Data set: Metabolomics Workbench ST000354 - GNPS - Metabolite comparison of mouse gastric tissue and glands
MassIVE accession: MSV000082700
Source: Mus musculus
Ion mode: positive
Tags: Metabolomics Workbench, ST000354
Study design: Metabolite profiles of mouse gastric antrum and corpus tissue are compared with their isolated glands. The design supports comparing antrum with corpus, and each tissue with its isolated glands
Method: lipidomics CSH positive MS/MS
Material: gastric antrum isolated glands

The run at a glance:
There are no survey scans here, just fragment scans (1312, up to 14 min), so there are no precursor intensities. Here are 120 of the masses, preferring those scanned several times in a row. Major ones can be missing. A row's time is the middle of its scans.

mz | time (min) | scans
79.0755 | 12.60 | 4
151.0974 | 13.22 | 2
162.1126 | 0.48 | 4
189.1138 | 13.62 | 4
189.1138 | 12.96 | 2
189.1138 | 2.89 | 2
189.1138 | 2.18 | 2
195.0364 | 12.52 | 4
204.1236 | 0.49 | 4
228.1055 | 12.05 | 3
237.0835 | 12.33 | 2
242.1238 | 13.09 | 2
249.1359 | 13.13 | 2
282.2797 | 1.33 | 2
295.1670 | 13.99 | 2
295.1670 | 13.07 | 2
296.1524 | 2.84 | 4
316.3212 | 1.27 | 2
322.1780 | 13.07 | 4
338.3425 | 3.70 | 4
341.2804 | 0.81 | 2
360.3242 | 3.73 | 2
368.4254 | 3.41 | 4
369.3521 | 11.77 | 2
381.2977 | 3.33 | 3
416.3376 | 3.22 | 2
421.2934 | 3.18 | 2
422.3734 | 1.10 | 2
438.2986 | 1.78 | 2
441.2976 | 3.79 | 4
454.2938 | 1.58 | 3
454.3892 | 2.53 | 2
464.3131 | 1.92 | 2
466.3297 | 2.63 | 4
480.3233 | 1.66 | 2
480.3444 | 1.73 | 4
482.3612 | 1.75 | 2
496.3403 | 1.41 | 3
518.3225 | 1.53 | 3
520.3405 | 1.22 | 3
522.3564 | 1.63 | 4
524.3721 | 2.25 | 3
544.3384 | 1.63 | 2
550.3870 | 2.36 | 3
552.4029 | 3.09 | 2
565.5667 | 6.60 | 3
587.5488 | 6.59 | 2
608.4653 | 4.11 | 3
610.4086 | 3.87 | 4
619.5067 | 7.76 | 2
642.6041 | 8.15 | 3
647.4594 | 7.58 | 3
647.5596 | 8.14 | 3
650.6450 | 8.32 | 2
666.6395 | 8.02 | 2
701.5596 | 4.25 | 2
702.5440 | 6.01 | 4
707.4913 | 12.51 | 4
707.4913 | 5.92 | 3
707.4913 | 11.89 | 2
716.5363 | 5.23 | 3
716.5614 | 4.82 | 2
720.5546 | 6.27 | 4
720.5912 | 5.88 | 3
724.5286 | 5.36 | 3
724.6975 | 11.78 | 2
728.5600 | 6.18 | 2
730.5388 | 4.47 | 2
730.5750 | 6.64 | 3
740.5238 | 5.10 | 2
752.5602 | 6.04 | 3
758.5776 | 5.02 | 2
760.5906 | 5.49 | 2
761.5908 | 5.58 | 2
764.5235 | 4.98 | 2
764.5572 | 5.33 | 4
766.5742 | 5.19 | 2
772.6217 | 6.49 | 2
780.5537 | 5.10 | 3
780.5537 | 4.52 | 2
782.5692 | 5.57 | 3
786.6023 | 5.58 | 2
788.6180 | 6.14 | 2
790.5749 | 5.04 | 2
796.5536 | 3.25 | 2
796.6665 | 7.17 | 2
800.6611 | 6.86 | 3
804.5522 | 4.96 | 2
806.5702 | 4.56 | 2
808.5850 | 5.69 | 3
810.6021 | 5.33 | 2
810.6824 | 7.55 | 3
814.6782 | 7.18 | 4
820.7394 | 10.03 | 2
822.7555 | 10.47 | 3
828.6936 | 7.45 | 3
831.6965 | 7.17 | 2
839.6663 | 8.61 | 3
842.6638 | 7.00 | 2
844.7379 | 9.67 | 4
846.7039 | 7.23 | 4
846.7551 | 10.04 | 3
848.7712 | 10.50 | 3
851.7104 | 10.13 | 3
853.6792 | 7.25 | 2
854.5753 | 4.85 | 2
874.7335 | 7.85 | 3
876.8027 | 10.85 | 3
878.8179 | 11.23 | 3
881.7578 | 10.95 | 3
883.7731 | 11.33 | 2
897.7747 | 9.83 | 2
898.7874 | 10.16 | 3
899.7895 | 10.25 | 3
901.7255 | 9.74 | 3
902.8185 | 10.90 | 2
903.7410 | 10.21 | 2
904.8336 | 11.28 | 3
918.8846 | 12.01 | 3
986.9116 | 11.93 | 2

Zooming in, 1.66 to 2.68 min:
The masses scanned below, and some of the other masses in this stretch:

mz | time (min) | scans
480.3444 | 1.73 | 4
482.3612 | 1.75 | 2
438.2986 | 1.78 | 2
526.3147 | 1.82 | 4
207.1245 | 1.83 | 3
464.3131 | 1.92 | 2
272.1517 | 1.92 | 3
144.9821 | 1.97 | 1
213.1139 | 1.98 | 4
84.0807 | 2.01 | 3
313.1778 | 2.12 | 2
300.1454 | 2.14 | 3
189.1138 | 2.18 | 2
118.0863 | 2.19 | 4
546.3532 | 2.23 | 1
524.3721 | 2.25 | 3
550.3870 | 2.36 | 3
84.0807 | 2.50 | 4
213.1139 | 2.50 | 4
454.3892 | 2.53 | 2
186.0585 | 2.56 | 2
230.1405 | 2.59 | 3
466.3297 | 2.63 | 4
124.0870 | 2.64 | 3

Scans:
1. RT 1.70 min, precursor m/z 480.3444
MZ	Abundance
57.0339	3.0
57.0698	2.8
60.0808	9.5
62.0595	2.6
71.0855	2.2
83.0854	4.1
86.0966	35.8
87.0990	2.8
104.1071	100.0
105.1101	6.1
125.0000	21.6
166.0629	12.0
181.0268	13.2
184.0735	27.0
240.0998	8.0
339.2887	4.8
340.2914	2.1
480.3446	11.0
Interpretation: Composition C24H51NO6P+; not identified further. Estimated probability 1.00. Likely class: Glycerophospholipids.
Peak assignments: 60.0808 C3H10N+; 83.0854 C6H11+; 86.0966 C5H12N+; 104.1071 C5H14NO+; 125.0000 C2H6O4P+; 166.0629 C5H13NO3P+; 181.0268 C5H10O5P+; 184.0735 C5H15NO4P+; 240.0998 C8H19NO5P+; 339.2887 C21H39O3+; 480.3446 precursor

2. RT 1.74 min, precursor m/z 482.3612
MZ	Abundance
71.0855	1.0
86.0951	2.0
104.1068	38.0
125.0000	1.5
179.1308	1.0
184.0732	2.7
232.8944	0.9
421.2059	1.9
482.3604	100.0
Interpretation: Probably LPC O-16:0, C24H52NO6P, as [M+H]+. Estimated probability 0.82.
Peak assignments: 104.1068 C5H14NO+; 184.0732 C5H15NO4P+; 482.3604 precursor

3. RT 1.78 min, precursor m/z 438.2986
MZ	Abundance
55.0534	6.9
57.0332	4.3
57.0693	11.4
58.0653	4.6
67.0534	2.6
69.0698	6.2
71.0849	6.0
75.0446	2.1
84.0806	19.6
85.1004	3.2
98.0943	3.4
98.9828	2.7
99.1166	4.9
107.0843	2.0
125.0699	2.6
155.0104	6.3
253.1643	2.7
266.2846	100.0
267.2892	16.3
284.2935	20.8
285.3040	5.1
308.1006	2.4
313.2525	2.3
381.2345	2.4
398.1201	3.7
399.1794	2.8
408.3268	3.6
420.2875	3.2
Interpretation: Tentative: LPE O-16:1 (C21H44NO6P, [M+H]+). (ether lysophosphatidylethanolamine).
Peak assignments: 84.0806 C5H10N+; 155.0104 C3H8O5P+; 266.2846 C18H36N+ (C3H9O6P lost); 284.2935 C18H38NO+ (C3H7O5P lost)

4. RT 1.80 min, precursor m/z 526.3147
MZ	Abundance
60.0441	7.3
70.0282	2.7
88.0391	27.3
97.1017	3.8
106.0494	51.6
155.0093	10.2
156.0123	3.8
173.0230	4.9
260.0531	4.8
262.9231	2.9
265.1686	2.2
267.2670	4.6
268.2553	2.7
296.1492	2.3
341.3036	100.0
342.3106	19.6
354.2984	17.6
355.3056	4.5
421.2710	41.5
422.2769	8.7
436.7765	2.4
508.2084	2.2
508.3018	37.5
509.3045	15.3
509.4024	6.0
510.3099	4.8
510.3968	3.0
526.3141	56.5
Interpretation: Probably LPS 18:0, C24H48NO9P, as [M+H]+. Estimated probability 0.74.
Peak assignments: 60.0441 C2H6NO+; 88.0391 C3H6NO2+; 106.0494 C3H8NO3+; 155.0093 C3H8O5P+; 260.0531 C6H15NO8P+; 267.2670 C18H35O+; 341.3036 C21H41O3+ (C3H8NO6P lost); 421.2710 C21H42O6P+ (C3H7NO3 lost); 508.3018 C24H47NO8P+ (H2O lost); 526.3141 precursor

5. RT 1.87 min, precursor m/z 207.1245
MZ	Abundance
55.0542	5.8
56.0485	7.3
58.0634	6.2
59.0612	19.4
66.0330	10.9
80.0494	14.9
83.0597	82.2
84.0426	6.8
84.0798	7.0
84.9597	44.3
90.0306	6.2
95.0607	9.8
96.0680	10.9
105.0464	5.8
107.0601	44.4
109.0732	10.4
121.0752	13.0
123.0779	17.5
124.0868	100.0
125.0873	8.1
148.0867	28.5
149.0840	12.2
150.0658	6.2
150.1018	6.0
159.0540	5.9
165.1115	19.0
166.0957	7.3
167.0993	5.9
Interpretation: Composition C10H15N4O+; not identified further. Estimated probability 0.91.
Peak assignments: 55.0542 C4H7+ (C6H8N4O lost); 56.0485 C3H6N+ (C7H9N3O lost); 59.0612 C2H7N2+ (C8H8N2O lost); 66.0330 C4H4N+ (C6H11N3O lost); 80.0494 C5H6N+ (C5H9N3O lost); 83.0597 C4H7N2+ (C6H8N2O lost); 84.0798 C5H10N+ (C5H5N3O lost); 95.0607 C5H7N2+ (C5H8N2O lost); 107.0601 C6H7N2+ (C4H8N2O lost); 121.0752 C7H9N2+ (C3H6N2O lost); 124.0868 C6H10N3+ (C4H5NO lost); 148.0867 C8H10N3+ (C2H5NO lost); 149.0840 C9H11NO+•; 150.0658 C7H8N3O+ (C3H7N lost); 150.1018 C8H12N3+ (C2H3NO lost)

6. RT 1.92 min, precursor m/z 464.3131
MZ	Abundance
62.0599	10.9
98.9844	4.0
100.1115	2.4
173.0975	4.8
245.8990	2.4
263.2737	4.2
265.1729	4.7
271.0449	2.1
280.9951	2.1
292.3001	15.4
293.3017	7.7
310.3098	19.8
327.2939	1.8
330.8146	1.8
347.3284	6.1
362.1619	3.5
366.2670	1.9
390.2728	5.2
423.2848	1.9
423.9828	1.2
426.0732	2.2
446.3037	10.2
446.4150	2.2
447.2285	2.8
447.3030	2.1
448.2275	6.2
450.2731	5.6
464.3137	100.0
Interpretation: A weak lead: LPE O-18:2, C23H46NO6P, [M+H]+. Estimated probability 0.58.
Peak assignments: 62.0599 C2H8NO+; 98.9844 H4O4P+; 100.1115 C6H14N+; 263.2737 C19H35+; 292.3001 C20H38N+ (C3H9O6P lost); 310.3098 C20H40NO+ (C3H7O5P lost); 446.3037 C23H45NO5P+ (H2O lost); 464.3137 precursor

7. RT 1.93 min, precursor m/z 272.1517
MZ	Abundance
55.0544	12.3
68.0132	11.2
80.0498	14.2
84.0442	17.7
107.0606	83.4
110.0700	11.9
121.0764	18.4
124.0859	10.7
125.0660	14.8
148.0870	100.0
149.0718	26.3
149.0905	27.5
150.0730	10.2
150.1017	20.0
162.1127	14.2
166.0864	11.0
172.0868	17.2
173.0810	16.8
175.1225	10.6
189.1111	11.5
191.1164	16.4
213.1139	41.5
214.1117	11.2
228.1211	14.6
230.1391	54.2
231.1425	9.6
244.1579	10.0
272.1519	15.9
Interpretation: By mass alone: 172.0868 C10H10N3+, 148.0870 C8H10N3+, 121.0764 C7H9N2+, 107.0606 C6H7N2+, 84.0442 C4H6NO+, 80.0498 C5H6N+, 68.0132 C3H2NO+, 55.0544 C4H7+. Formula: undetermined. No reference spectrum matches.

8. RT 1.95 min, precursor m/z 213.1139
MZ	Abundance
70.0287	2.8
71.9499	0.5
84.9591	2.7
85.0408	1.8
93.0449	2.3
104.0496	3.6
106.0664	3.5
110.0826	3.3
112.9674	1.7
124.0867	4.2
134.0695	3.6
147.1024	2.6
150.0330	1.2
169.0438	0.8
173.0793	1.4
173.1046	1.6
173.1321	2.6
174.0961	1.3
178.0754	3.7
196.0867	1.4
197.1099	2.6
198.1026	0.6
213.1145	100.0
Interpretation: Best ion formula, uncertain: C12H13N4+.

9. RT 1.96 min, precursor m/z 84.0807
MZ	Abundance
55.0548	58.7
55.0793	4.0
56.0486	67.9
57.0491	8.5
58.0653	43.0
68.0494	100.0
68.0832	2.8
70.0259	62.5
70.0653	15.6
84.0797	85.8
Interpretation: Composition C5H10N+; not identified further. Estimated probability 0.94.
Candidates for C5H9N [M+H]+, with the chance of each: N,N-dimethylprop-2-yn-1-amine, C#CCN(C)C 24%; 1,2,3,6-Tetrahydropyridine, C1=CCNCC1 6%; none of these 70%
Peak assignments: 55.0548 C4H7+ (CH3N lost); 56.0486 C3H6N+ (C2H4 lost); 58.0653 C3H8N+ (C2H2 lost); 68.0494 C4H6N+ (CH4 lost); 70.0653 C4H8N+ (CH2 lost); 84.0797 precursor

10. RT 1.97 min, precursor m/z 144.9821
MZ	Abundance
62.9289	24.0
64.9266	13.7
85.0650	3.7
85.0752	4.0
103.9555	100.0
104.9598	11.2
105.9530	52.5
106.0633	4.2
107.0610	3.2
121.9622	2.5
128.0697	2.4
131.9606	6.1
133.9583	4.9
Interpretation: Reads as inorganic or metal-containing ion. Estimated probability 0.80.

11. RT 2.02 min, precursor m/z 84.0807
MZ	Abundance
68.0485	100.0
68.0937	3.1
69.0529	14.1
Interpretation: Composition C5H10N+; not identified further. A better scan would help confirm this. Estimated probability 0.96.
Candidates for C5H9N [M+H]+, with the chance of each: N,N-dimethylprop-2-yn-1-amine, C#CCN(C)C 16%; none of these 84%
Peak assignments: 68.0485 C4H6N+ (CH4 lost)

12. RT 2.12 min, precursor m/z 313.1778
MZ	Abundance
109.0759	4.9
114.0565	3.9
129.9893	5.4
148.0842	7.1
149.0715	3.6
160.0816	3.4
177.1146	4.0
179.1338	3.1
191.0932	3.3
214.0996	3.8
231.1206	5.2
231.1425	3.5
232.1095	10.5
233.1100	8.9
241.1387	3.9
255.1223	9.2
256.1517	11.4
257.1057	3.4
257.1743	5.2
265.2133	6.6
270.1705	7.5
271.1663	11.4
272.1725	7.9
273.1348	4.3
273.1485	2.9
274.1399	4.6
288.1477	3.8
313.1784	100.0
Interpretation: Precursor loses C2H2O to 271.1663, HNCO to 270.1705. By mass alone: 109.0759 C6H9N2+. Formula: undetermined. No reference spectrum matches.

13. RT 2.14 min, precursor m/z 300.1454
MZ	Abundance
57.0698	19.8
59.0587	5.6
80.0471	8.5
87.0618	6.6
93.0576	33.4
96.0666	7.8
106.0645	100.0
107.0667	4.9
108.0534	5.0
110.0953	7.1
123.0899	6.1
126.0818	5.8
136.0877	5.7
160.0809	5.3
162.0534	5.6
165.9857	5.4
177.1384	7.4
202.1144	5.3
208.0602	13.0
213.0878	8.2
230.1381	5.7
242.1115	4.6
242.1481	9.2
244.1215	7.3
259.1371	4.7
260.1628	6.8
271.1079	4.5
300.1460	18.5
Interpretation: By mass alone: 106.0645 C7H8N+, 57.0698 C4H9+. Formula candidates: C14H22NO6+ 0.13. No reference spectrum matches.

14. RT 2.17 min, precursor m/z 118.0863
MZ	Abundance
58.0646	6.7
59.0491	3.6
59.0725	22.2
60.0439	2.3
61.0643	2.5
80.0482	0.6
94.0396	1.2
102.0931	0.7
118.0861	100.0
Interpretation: Composition C5H12NO2+; not identified further. Estimated probability 1.00.
Candidates for C5H12NO2 [M]+, with the chance of each: methoxycarbonyl(trimethyl)azanium, COC(=O)[N+](C)(C)C 25%; C[N+](C)(C)COC=O (in silico) 4%; none of these 71%
Peak assignments: 58.0646 C3H8N+ (C2H4O2 lost); 59.0491 C3H7O+ (C2H5NO lost); 60.0439 C2H6NO+ (C3H6O lost); 61.0643 C3H9O+ (C2H3NO lost); 118.0861 precursor

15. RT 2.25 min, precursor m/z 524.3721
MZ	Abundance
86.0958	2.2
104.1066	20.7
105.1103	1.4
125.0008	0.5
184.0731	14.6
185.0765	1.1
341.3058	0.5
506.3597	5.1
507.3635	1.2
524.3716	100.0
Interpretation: Lipid: LPC 18:0 (C26H54NO7P, [M+H]+). The spectrum gives chain length, not branching or attachment site.
Peak assignments: 86.0958 C5H12N+; 104.1066 C5H14NO+; 184.0731 C5H15NO4P+; 506.3597 C26H53NO6P+ (H2O lost); 524.3716 precursor

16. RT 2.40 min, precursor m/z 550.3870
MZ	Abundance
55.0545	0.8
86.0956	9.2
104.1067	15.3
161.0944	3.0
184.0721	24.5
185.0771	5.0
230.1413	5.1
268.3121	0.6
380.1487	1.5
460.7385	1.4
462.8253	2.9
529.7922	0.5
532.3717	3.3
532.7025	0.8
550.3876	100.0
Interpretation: Level 3: LPC 20:1 | C28H56NO7P | [M+H]+.
Peak assignments: 86.0956 C5H12N+; 104.1067 C5H14NO+; 550.3876 precursor

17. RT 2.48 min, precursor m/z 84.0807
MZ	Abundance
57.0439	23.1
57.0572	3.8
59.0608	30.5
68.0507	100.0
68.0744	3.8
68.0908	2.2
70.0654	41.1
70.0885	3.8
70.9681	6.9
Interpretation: By mass alone: 70.0654 C4H8N+. Formula: undetermined. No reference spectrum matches.

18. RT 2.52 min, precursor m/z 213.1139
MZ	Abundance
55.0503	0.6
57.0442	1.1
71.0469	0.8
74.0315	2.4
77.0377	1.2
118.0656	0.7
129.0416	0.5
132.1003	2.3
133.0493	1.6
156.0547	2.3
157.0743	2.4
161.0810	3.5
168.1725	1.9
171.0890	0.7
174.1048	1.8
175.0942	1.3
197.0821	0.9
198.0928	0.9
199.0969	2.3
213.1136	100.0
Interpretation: Best ion formula, uncertain: C12H13N4+. A better scan would help confirm this.

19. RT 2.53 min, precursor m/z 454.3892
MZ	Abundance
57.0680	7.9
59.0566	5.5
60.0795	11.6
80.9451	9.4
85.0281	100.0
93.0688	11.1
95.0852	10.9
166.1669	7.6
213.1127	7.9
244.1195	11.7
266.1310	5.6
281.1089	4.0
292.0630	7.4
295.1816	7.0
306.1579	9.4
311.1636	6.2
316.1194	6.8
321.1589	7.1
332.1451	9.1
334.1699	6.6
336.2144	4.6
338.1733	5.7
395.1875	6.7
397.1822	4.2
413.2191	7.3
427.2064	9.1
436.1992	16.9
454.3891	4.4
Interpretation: Best ion formula, uncertain: C27H52NO4+. Estimated probability 0.76.
Peak assignments: 85.0281 C4H5O2+; 93.0688 C7H9+; 95.0852 C7H11+; 213.1127 C11H17O4+; 454.3891 precursor

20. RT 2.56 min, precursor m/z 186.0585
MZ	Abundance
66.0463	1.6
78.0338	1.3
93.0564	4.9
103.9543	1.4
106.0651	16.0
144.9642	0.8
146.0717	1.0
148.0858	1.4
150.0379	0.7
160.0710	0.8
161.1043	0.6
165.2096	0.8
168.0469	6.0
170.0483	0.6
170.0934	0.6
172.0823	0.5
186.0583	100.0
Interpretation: C8H12NO2S+; most likely C8H11NO2S as [M+H]+. No structure assigned. Estimated probability 0.93. Likely class: Pyridines and derivatives. A better scan would help confirm this.
Peak assignments: 78.0338 C5H4N+ (C3H8O2S lost); 93.0564 C6H7N+•; 106.0651 C7H8N+ (CH4O2S lost); 150.0379 C8H8NS+ (2 H2O lost); 168.0469 C8H10NOS+ (H2O lost); 186.0583 precursor

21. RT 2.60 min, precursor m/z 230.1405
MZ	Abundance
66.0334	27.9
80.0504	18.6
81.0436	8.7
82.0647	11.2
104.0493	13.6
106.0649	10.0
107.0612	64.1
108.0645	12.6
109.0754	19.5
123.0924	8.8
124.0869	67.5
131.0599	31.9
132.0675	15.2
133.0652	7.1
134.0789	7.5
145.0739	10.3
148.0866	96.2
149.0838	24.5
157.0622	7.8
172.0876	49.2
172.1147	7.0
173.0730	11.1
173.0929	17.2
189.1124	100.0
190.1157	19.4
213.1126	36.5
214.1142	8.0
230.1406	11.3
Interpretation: Best ion formula, uncertain: C12H16N5+. Estimated probability 0.76.
Peak assignments: 66.0334 C4H4N+ (C8H12N4 lost); 80.0504 C5H6N+ (C7H10N4 lost); 82.0647 C5H8N+ (C7H8N4 lost); 104.0493 C7H6N+ (C5H10N4 lost); 106.0649 C7H8N+ (C5H8N4 lost); 107.0612 C6H7N2+ (C6H9N3 lost); 109.0754 C6H9N2+ (C6H7N3 lost); 123.0924 C7H11N2+ (C5H5N3 lost); 124.0869 C6H10N3+ (C6H6N2 lost); 131.0599 C8H7N2+ (C4H9N3 lost); 132.0675 C8H8N2+•; 148.0866 C8H10N3+ (C4H6N2 lost); 172.0876 C10H10N3+ (C2H6N2 lost); 189.1124 C10H13N4+ (C2H3N lost); 213.1126 C12H13N4+ (NH3 lost); 230.1406 precursor

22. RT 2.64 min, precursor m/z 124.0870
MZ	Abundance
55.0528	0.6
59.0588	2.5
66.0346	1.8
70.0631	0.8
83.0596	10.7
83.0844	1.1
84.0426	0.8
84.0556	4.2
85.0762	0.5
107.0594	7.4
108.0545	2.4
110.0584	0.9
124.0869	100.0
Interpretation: Composition C6H10N3+; not identified further. Estimated probability 0.98. Likely class: Diazines. A better scan would help confirm this.
Peak assignments: 66.0346 C4H4N+ (C2H6N2 lost); 83.0596 C4H7N2+ (C2H3N lost); 84.0556 C3H6N3+ (C3H4 lost); 85.0762 C4H9N2+ (C2HN lost); 107.0594 C6H7N2+ (NH3 lost); 124.0869 precursor

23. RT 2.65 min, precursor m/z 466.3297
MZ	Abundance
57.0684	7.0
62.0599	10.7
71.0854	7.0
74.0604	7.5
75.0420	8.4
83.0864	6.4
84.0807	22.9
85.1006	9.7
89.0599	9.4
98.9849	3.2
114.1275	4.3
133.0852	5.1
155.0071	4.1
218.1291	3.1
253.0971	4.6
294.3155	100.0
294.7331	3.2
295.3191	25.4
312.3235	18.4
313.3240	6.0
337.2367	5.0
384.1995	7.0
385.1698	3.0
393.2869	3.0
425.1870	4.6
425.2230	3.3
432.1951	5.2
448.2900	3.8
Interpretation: Probably LPE O-18:1, C23H48NO6P, as [M+H]+. Estimated probability 0.76.
Peak assignments: 62.0599 C2H8NO+; 71.0854 C5H11+; 74.0604 C3H8NO+; 83.0864 C6H11+; 84.0807 C5H10N+; 85.1006 C6H13+; 114.1275 C7H16N+; 294.3155 C20H40N+ (C3H9O6P lost)

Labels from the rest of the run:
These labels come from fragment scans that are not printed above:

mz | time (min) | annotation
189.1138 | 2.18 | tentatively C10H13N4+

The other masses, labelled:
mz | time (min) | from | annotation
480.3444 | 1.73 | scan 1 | C24H51NO6P+
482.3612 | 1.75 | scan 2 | likely LPC O-16:0, C24H52NO6P [M+H]+
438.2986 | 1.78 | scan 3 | tentatively LPE O-16:1 or an isomer, C21H44NO6P [M+H]+
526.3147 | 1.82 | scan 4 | likely LPS 18:0, C24H48NO9P [M+H]+
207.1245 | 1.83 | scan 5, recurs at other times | C10H15N4O+ (perhaps background, or a peak's tail)
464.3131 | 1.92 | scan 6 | tentatively LPE O-18:2, C23H46NO6P [M+H]+
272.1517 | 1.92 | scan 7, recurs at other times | unassigned (perhaps background, or a peak's tail)
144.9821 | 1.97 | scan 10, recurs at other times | probably an inorganic or metal-containing ion (perhaps background, or a peak's tail)
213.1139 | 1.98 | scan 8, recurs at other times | tentatively C12H13N4+ (perhaps background, or a peak's tail)
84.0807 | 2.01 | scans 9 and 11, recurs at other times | C5H10N+ (perhaps background, or a peak's tail)
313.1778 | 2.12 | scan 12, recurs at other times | unassigned (perhaps background, or a peak's tail)
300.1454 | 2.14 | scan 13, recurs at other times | unassigned (perhaps background, or a peak's tail)
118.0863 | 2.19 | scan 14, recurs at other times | C5H12NO2+ (perhaps background, or a peak's tail)
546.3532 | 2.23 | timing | probably [M+Na]+ of the molecule that gives 524.3721 (LPC 18:0)
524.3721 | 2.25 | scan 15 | LPC 18:0, C26H54NO7P [M+H]+
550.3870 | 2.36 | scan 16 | LPC 20:1, C28H56NO7P [M+H]+
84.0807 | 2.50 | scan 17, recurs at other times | unassigned (perhaps background, or a peak's tail)
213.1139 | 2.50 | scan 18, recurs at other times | tentatively C12H13N4+ (perhaps background, or a peak's tail)
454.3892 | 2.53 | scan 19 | tentatively C27H52NO4+
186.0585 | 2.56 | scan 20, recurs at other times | probably C8H11NO2S [M+H]+ (perhaps background, or a peak's tail)
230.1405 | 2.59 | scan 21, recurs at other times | tentatively C12H16N5+ (perhaps background, or a peak's tail)
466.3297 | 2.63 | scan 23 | likely LPE O-18:1, C23H48NO6P [M+H]+
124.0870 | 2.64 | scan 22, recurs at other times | probably C6H10N3+ (perhaps background, or a peak's tail)

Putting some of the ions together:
- At 2.25 min, 2 masses probably come from one molecule, LPC 18:0 (C26H54NO7P): 524.3721 [M+H]+ and 546.3532 [M+Na]+.